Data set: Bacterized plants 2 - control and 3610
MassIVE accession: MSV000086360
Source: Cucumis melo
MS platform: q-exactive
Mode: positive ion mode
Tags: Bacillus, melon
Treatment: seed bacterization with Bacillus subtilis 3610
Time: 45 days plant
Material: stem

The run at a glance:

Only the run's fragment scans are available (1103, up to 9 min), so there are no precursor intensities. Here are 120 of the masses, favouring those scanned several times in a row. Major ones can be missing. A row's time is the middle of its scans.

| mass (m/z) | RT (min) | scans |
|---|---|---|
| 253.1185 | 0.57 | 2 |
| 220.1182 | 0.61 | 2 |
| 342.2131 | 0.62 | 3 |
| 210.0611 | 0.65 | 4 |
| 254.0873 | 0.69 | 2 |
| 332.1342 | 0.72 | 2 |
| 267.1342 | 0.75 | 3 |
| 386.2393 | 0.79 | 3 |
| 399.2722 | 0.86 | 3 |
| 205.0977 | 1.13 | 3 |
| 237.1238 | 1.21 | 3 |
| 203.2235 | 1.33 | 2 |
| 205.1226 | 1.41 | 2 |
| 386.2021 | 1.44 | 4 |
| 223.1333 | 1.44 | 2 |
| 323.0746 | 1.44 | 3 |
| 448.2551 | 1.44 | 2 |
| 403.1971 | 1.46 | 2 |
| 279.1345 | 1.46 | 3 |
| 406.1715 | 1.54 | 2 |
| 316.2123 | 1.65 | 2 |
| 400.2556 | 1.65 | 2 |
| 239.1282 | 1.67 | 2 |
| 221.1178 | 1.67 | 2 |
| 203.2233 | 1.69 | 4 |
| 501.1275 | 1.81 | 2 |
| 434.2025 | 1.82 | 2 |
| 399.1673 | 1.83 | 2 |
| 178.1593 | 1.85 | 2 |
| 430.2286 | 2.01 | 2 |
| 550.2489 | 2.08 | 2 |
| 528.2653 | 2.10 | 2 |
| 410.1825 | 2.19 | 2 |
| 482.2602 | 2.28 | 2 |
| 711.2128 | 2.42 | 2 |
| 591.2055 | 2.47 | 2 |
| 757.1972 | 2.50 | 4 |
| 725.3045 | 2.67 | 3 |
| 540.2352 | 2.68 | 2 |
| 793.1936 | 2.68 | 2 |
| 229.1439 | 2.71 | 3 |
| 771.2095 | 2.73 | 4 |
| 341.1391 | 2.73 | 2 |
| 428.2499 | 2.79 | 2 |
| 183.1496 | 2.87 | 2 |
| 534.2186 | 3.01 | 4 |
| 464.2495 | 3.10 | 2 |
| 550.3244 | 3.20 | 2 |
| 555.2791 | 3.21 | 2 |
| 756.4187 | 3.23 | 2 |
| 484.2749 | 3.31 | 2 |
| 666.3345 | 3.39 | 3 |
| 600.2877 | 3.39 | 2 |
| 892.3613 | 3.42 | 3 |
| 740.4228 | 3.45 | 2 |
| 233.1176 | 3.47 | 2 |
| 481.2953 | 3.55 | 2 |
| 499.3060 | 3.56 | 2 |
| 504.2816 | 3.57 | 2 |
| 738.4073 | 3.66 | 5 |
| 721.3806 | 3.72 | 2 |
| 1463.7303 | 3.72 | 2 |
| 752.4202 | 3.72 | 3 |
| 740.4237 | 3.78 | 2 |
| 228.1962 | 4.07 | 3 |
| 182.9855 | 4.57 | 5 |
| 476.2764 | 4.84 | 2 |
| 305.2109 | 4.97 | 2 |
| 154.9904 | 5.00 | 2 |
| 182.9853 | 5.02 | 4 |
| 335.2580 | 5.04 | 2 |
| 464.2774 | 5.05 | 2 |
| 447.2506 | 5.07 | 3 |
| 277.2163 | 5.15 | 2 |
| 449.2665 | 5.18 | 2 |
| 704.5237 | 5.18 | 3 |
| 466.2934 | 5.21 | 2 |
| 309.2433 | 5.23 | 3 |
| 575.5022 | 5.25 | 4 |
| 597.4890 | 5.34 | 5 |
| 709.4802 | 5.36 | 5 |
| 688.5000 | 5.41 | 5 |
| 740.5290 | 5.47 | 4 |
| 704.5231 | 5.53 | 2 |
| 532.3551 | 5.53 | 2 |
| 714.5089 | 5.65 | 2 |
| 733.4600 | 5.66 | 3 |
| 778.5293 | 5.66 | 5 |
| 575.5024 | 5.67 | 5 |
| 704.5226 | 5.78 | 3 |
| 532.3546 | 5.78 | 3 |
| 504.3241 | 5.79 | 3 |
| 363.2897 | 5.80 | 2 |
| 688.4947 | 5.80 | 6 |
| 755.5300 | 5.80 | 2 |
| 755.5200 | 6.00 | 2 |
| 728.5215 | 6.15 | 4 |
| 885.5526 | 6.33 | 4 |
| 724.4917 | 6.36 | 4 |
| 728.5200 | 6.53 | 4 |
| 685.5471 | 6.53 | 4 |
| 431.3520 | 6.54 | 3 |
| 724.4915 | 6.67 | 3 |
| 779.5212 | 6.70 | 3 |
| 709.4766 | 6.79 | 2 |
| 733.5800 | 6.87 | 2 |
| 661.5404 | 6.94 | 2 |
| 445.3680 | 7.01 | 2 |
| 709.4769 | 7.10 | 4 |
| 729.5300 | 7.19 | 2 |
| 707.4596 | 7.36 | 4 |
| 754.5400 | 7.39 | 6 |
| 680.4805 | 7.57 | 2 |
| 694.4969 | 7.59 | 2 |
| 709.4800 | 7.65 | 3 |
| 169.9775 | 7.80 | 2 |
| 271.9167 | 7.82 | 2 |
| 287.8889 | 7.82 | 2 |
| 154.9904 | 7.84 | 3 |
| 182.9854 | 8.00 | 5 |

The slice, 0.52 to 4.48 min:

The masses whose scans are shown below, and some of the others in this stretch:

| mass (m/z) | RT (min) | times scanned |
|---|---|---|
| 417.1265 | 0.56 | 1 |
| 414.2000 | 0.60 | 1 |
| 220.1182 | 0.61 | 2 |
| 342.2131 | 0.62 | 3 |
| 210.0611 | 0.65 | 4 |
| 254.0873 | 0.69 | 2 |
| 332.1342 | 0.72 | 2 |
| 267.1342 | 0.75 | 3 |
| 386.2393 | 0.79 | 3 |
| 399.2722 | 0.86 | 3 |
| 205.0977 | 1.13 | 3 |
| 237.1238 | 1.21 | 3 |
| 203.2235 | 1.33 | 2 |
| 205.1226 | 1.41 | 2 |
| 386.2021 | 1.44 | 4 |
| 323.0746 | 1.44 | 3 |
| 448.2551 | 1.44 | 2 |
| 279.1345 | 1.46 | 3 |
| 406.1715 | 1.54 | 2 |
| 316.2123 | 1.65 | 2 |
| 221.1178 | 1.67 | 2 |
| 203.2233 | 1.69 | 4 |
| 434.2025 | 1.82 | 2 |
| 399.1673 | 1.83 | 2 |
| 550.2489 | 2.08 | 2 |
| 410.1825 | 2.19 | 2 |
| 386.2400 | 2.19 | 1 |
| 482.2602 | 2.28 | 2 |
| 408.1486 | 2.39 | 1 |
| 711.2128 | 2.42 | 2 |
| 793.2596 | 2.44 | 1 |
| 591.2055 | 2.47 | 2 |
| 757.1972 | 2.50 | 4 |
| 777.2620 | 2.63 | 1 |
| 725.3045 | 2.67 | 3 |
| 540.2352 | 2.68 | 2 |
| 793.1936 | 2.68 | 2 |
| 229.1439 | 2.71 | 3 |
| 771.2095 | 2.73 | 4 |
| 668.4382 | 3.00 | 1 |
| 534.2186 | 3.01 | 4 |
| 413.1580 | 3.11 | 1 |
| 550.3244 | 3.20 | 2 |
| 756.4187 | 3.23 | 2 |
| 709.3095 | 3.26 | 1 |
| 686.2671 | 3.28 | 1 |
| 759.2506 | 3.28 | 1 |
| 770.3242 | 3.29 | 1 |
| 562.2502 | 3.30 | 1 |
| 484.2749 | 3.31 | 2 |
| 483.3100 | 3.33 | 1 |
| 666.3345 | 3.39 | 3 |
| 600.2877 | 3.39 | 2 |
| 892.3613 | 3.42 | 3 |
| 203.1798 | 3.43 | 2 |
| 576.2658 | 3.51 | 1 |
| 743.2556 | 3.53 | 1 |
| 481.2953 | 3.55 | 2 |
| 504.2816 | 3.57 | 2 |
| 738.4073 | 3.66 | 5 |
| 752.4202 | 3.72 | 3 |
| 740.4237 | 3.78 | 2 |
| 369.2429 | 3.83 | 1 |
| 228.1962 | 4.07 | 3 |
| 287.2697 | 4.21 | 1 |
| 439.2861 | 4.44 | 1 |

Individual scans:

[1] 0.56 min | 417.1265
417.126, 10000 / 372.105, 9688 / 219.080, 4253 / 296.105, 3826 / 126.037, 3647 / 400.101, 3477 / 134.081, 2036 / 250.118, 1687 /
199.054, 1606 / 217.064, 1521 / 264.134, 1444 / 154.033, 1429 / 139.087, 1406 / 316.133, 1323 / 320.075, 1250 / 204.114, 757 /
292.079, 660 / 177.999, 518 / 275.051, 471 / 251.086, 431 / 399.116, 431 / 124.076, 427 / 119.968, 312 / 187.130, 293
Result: Peaks explained: 400.101 C16H22N3O5S2+, 372.105 C15H22N3O4S2+, 264.134 C13H18N3O3+, 250.118 C12H16N3O3+, 134.081 C5H12NO3+, 126.037 C6H8NS+. C16H25N4O5S2+; most likely C16H24N4O5S2 as [M+H]+. No structure assigned. Estimated probability 0.86.

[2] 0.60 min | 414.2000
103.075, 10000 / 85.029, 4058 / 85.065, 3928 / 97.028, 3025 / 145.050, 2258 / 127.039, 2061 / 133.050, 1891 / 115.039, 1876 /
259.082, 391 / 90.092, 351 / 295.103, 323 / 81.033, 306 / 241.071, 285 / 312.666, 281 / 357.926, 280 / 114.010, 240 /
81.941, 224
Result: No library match. No formula scored well. Small ions: 145.050 C6H9O4+, 103.075 C5H11O2+, 97.028 C5H5O2+, 85.065 C5H9O+, 85.029 C4H5O2+.

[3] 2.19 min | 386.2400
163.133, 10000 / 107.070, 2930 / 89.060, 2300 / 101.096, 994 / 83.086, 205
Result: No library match. No formula scored well. Small ions: 163.133 C8H19O3+, 107.070 C4H11O3+, 101.096 C6H13O+, 89.060 C4H9O2+.

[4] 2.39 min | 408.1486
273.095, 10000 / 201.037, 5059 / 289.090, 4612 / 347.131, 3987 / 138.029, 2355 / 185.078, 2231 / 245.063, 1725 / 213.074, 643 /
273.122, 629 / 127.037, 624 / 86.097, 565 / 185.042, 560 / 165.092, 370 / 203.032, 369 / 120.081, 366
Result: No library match. Formula candidates: C14H27NNaO11+, score 0.67. If right, neutral C14H27NO11, [M+Na]+. Under C14H27NNaO11+: fragment formulas: 273.095 C10H18NaO7+, 201.037 C6H10NaO6+.

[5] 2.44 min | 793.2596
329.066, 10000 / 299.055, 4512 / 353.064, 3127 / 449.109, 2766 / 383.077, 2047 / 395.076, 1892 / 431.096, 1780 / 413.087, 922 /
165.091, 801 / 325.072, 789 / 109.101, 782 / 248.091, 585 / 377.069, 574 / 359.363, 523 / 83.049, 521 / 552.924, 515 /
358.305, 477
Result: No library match. No formula scored well. Small ions: 109.101 C8H13+, 83.049 C5H7O+.

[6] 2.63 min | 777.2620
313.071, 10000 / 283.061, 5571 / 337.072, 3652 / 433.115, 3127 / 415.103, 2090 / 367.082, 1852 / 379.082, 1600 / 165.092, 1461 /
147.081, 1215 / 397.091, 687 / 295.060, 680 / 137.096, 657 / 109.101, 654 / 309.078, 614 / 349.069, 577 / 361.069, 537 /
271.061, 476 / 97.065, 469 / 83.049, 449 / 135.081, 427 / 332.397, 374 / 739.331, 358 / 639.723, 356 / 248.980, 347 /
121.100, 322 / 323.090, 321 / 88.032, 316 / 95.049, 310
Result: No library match. No formula scored well. Small ions: 165.092 C10H13O2+, 137.096 C9H13O+, 109.101 C8H13+.

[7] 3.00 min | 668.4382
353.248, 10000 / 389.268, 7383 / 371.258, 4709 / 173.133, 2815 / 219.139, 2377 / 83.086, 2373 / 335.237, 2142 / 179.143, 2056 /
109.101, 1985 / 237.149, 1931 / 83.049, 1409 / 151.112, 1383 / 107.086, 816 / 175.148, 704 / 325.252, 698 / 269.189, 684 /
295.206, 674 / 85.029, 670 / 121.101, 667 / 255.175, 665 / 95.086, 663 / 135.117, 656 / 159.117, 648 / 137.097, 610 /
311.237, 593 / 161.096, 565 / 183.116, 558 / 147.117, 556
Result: C36H62NO10+; most likely C36H58O10 as [M+NH4]+. No structure assigned. Estimated probability 0.90. Class: Steroids and steroid derivatives.

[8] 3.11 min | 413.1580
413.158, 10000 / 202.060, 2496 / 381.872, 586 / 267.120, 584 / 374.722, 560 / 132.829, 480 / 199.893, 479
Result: C21H26NaO7+; most likely C21H26O7 as [M+Na]+. No structure assigned. Estimated probability 0.74.
Candidates for C21H26O7 [M+Na]+, with the chance of each: CC=Cc1cc(O)c(OC(C)C(O)c2cc(OC)c(O)c(OC)c2)c(OC)c1, p=0.14; COc1cc(C=CCO)ccc1OC(C)C(O)c1cc(OC)c(O)c(OC)c1 (in silico), p=0.03; something else, p=0.83

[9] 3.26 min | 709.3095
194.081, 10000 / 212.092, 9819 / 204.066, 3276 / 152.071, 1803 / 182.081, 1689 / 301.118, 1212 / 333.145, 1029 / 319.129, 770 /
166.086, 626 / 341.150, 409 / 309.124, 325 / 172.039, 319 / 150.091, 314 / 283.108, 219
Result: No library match. Formula candidates: C39H46N2NaO9+, score 0.16. Small ions: 152.071 C8H10NO2+.

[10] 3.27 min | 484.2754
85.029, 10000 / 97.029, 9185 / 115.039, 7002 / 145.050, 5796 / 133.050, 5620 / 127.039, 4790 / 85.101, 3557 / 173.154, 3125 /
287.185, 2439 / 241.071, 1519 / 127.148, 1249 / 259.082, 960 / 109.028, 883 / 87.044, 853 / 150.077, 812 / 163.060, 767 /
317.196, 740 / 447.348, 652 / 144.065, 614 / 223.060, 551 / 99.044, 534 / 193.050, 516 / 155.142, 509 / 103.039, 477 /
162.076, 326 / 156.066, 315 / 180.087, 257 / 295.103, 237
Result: Level 3: related to the [M+NH4]+ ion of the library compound, CC1(C)C2CCC(COC3OC(COC4OCC(O)(CO)C4O)C(O)C(O)C3O)C1C2, with +H2O (+18.0106 Da). That gives C21H42NO11+. The formula is firmer than the structure.

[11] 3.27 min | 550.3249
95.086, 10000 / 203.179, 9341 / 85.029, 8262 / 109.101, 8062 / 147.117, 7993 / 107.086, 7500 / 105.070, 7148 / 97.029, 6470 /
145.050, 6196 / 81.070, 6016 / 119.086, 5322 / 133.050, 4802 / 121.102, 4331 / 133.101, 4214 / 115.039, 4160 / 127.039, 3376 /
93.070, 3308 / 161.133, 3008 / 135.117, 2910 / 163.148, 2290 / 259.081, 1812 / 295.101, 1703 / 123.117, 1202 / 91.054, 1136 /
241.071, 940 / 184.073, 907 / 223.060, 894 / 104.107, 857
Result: Composition C26H48NO11+; not identified further. Estimated probability 1.00. Class: Prenol lipids.

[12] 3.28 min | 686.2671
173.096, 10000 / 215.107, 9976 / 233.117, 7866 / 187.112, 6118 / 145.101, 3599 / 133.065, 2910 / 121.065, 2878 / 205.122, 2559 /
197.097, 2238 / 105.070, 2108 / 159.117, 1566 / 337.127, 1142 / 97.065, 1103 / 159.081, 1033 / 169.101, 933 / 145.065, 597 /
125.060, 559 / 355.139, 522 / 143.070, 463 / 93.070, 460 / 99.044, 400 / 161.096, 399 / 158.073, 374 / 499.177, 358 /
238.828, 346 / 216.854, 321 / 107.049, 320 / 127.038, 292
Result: Best ion formula, uncertain: C29H45NNaO16+. This ion alone may not settle the call. Estimated probability 0.52.

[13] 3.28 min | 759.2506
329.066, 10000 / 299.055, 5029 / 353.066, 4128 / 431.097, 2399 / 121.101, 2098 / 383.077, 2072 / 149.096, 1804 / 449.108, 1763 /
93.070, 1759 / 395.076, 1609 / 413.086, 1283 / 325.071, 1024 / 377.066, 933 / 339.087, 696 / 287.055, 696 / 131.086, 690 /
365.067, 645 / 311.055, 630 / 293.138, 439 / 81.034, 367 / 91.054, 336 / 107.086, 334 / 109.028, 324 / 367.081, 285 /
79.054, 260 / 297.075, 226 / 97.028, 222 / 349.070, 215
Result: C37H43O17+; most likely C37H42O17 as [M+H]+. No structure assigned. Estimated probability 0.96.

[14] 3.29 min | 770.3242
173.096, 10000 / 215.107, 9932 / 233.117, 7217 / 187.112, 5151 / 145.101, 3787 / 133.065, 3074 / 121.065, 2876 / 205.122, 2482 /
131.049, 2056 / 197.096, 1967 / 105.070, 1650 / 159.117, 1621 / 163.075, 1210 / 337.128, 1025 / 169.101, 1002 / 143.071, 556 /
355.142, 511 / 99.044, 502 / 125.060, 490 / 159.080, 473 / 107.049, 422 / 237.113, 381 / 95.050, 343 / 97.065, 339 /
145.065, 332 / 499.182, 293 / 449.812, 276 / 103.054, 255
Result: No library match. No formula scored well. Small ions: 169.101 C13H13+, 159.117 C12H15+, 145.101 C11H13+, 121.065 C8H9O+, 105.070 C8H9+.

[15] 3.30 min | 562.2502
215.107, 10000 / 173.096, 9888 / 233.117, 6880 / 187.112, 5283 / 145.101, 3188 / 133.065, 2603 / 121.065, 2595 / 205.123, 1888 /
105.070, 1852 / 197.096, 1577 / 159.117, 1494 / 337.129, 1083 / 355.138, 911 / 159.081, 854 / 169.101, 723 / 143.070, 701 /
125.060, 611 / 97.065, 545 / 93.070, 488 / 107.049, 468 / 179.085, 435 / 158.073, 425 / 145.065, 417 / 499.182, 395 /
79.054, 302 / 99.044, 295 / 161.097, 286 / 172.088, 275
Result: C25H40NO13+; most likely C25H36O13 as [M+NH4]+. No structure assigned. Estimated probability 0.87.

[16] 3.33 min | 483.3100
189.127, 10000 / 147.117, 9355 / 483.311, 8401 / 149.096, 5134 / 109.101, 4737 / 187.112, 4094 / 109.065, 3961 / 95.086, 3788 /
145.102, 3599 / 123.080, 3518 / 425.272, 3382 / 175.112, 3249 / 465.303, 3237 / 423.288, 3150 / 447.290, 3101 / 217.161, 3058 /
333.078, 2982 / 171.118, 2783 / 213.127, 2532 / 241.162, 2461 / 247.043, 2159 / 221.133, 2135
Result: Composition C30H43O5+; not identified further. Estimated probability 0.96.

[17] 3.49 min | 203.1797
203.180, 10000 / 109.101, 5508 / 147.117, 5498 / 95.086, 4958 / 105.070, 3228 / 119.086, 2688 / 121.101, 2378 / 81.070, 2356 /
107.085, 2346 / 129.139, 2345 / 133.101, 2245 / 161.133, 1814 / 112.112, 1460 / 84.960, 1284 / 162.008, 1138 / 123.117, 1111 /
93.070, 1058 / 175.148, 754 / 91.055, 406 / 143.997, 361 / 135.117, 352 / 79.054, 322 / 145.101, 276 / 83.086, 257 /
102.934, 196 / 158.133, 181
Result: Fragment formulas: 147.117 C11H15+, 109.101 C8H13+. Composition C15H23+; not identified further. Estimated probability 1.00.

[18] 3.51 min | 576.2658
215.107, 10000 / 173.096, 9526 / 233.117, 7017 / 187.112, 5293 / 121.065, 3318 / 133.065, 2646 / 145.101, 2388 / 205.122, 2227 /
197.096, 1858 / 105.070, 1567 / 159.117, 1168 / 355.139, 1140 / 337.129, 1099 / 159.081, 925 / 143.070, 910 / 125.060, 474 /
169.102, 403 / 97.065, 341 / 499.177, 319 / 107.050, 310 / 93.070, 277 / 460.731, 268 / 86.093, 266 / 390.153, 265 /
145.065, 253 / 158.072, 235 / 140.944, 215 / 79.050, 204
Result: C26H42NO13+; most likely C26H38O13 as [M+NH4]+. No structure assigned. Estimated probability 0.92.

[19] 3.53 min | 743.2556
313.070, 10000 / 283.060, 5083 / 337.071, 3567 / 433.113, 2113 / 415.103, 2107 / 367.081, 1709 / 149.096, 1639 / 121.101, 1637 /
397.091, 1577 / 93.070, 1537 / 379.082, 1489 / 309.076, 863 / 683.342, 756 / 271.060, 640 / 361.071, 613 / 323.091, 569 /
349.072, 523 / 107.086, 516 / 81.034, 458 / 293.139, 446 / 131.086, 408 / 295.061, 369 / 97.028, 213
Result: C37H43O16+; most likely C37H42O16 as [M+H]+. No structure assigned. Estimated probability 0.94.

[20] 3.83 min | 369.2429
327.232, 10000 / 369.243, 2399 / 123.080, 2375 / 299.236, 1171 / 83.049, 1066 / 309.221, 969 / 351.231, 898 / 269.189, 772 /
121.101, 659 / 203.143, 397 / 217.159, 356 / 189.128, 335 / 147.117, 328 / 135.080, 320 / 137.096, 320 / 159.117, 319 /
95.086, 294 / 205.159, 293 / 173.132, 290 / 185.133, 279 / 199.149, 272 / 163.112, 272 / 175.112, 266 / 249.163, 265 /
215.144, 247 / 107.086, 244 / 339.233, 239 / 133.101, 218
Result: Peaks explained: 327.232 C22H31O2+, 299.236 C21H31O+, 123.080 C8H11O+. Composition C24H33O3+; not identified further. Estimated probability 1.00. Class: Steroids and steroid derivatives.

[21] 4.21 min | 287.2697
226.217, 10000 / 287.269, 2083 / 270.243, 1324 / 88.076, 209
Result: C16H35N2O2+; most likely C16H34N2O2 as [M+H]+. No structure assigned. Estimated probability 0.99.
Candidates for C16H34N2O2 [M+H]+, with the chance of each: N-[2-(2-hydroxyethylamino)ethyl]dodecanamide, CCCCCCCCCCCC(=O)NCCNCCO, p=0.23; something else, p=0.77

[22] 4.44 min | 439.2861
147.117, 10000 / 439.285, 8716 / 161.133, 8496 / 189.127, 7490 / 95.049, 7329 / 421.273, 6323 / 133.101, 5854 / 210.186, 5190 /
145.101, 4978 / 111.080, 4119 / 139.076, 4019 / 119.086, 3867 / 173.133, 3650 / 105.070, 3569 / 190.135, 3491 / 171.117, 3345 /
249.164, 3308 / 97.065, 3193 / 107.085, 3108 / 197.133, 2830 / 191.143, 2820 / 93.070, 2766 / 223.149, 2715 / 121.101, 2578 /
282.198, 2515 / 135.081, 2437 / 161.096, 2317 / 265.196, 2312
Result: Composition C28H39O4+; not identified further. Estimated probability 0.98.

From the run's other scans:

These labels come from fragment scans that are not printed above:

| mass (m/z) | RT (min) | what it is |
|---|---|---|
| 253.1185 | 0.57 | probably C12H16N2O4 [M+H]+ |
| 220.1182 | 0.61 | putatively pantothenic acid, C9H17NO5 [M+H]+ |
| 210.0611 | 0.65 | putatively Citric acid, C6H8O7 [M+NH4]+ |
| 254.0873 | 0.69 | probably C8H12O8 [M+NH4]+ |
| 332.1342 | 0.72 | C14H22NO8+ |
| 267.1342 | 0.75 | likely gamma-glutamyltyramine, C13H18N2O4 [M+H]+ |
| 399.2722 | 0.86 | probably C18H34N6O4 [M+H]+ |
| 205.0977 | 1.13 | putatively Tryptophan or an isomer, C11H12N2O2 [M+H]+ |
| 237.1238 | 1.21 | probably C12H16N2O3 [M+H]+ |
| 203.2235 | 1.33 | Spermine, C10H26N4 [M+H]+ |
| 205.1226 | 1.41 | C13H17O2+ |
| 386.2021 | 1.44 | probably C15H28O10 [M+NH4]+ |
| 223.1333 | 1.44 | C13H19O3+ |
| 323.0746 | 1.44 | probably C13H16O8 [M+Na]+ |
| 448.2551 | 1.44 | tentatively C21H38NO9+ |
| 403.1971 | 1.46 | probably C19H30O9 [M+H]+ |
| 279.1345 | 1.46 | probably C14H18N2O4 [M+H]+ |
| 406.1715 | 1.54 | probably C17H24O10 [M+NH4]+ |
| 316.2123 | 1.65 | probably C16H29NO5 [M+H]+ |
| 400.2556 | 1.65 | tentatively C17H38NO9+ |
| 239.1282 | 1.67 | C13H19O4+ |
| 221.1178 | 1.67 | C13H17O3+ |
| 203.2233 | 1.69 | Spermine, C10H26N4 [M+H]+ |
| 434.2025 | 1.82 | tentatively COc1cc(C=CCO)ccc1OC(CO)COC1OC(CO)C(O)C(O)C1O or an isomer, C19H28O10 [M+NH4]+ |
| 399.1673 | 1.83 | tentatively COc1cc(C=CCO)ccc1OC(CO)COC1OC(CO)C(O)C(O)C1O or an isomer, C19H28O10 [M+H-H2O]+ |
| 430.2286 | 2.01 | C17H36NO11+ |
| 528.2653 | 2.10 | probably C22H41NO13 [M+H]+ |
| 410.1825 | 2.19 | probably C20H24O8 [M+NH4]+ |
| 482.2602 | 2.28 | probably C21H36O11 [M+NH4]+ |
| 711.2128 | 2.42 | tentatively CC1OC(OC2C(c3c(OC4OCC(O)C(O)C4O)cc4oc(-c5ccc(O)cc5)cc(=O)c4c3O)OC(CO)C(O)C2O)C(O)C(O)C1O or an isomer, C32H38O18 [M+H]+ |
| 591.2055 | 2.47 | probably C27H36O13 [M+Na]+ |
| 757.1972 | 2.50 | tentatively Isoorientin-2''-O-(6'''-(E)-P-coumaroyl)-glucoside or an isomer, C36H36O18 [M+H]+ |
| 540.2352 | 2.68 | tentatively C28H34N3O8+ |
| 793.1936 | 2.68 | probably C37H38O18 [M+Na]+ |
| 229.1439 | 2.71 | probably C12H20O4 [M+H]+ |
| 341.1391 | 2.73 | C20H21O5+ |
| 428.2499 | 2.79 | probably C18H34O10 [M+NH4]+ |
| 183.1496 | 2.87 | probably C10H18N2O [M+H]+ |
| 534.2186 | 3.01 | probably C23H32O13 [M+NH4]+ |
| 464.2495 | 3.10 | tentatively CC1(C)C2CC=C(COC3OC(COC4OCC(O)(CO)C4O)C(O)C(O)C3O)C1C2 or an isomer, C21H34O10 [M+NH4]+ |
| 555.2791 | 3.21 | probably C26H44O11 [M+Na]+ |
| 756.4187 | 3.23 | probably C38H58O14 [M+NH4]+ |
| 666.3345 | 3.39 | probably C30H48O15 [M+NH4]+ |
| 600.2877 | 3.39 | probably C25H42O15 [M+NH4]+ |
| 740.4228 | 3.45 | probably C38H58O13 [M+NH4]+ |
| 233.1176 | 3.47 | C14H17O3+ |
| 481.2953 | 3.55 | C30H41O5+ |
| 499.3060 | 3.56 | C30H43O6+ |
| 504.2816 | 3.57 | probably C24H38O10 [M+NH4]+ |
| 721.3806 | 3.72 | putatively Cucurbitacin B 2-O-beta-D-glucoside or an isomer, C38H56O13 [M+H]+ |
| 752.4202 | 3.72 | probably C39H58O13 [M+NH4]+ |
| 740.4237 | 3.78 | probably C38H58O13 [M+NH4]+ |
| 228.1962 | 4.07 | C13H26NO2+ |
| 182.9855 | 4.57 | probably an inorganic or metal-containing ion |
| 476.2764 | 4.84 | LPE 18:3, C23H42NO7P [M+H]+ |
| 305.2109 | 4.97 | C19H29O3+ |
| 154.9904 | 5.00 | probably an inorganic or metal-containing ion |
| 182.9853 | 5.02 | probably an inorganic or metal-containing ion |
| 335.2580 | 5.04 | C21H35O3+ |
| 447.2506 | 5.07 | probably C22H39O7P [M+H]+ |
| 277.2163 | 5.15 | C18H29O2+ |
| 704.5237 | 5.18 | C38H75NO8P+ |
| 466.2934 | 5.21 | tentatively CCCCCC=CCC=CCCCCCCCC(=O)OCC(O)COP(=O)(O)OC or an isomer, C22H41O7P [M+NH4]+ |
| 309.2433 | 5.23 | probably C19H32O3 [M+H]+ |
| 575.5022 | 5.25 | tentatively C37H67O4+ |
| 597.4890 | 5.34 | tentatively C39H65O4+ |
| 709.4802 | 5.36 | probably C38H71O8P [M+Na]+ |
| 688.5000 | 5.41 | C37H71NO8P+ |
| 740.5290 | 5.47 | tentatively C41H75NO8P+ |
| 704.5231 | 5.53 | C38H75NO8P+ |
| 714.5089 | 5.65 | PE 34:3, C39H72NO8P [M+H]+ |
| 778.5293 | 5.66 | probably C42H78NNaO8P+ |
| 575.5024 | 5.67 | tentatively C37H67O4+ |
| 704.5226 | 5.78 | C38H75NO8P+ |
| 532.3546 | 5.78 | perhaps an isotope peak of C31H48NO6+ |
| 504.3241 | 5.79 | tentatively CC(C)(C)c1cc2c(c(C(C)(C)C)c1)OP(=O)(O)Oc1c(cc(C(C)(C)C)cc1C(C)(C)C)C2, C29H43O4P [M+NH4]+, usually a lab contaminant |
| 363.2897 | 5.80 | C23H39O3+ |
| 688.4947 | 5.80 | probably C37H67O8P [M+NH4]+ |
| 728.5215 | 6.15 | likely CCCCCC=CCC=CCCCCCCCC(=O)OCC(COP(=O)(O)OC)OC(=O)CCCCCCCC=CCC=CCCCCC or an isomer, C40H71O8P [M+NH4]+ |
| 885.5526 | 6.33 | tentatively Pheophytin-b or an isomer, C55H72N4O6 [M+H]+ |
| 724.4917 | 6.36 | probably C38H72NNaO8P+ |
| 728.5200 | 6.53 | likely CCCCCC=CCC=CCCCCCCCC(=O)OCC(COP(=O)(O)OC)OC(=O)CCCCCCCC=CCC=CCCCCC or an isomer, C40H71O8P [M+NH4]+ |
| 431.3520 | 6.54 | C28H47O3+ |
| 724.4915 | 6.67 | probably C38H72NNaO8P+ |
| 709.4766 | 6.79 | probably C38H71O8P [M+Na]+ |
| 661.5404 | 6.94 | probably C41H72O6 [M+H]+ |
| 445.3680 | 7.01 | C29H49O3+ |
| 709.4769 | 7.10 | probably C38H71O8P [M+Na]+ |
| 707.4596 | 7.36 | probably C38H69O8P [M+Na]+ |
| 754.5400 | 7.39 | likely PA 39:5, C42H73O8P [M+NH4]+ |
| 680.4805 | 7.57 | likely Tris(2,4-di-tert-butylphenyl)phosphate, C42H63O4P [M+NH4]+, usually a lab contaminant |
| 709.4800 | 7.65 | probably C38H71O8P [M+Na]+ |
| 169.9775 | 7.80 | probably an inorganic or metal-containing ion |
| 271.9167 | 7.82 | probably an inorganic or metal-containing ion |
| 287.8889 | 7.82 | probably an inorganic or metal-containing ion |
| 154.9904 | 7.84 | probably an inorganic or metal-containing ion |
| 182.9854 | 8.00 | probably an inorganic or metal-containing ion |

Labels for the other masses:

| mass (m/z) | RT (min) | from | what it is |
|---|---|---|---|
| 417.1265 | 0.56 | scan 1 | probably C16H24N4O5S2 [M+H]+ |
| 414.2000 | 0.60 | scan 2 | no label |
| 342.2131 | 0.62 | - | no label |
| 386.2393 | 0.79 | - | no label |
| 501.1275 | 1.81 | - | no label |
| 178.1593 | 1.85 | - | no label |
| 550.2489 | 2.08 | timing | probably [M+Na]+ of the molecule that gives 528.2653 (C22H41NO13) |
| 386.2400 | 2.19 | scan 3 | no label |
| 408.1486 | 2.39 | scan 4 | no label |
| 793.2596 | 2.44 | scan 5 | no label |
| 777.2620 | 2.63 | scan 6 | no label |
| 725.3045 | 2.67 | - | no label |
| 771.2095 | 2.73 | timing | probably [M+H]+ of the molecule that gives 793.1936 (C37H38O18) |
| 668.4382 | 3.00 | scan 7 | probably C36H58O10 [M+NH4]+ |
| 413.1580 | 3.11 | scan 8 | probably C21H26O7 [M+Na]+ |
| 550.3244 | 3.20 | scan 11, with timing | probably [M+NH4]+ of the molecule that gives 555.2791 (C26H44O11) |
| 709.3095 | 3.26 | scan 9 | no label |
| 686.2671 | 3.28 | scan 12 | tentatively C29H45NNaO16+ |
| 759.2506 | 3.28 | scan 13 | probably C37H42O17 [M+H]+ |
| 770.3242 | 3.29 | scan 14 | no label |
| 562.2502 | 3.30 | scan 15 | probably C25H36O13 [M+NH4]+ |
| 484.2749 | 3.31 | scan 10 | C21H42NO11+ |
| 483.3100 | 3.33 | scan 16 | C30H43O5+ |
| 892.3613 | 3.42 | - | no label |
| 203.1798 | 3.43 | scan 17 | C15H23+ |
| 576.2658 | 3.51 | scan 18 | probably C26H38O13 [M+NH4]+ |
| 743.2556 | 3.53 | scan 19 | probably C37H42O16 [M+H]+ |
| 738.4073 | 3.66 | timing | probably [M+NH4]+ of the molecule that gives 721.3806 (putatively Cucurbitacin B 2-O-beta-D-glucoside or an isomer) |
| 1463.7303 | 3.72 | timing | probably [2M+Na]+ of the molecule that gives 721.3806 (putatively Cucurbitacin B 2-O-beta-D-glucoside or an isomer) |
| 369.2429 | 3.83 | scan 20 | C24H33O3+ |
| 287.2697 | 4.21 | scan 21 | probably C16H34N2O2 [M+H]+ |
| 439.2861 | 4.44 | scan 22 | C28H39O4+ |
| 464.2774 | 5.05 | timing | probably [M+NH4]+ of the molecule that gives 447.2506 (C22H39O7P) |
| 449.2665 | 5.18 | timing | probably [M+H]+ of the molecule that gives 466.2934 (tentatively CCCCCC=CCC=CCCCCCCCC(=O)OCC(O)COP(=O)(O)OC or an isomer) |
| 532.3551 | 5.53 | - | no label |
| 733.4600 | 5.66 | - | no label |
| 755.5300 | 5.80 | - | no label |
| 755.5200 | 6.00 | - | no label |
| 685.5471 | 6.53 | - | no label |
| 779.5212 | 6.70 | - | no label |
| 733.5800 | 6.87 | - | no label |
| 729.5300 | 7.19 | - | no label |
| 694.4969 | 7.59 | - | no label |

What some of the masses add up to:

- At 2.10 min, 2 masses probably come from one molecule, C22H41NO13: 528.2653 [M+H]+ and 550.2489 [M+Na]+.
- At 2.68 min, 2 masses probably come from one molecule, C37H38O18: 793.1936 [M+Na]+ and 771.2095 [M+H]+.
- At 3.21 min, 2 masses probably come from one molecule, C26H44O11: 555.2791 [M+Na]+ and 550.3244 [M+NH4]+.
- At 3.72 min, 3 masses probably come from one molecule, putatively Cucurbitacin B 2-O-beta-D-glucoside or an isomer (C38H56O13): 721.3806 [M+H]+, 738.4073 [M+NH4]+ and 1463.7303 [2M+Na]+.
- At 5.07 min, 2 masses probably come from one molecule, C22H39O7P: 447.2506 [M+H]+ and 464.2774 [M+NH4]+.
- At 5.21 min, 2 masses probably come from one molecule, tentatively CCCCCC=CCC=CCCCCCCCC(=O)OCC(O)COP(=O)(O)OC or an isomer (C22H41O7P): 466.2934 [M+NH4]+ and 449.2665 [M+H]+.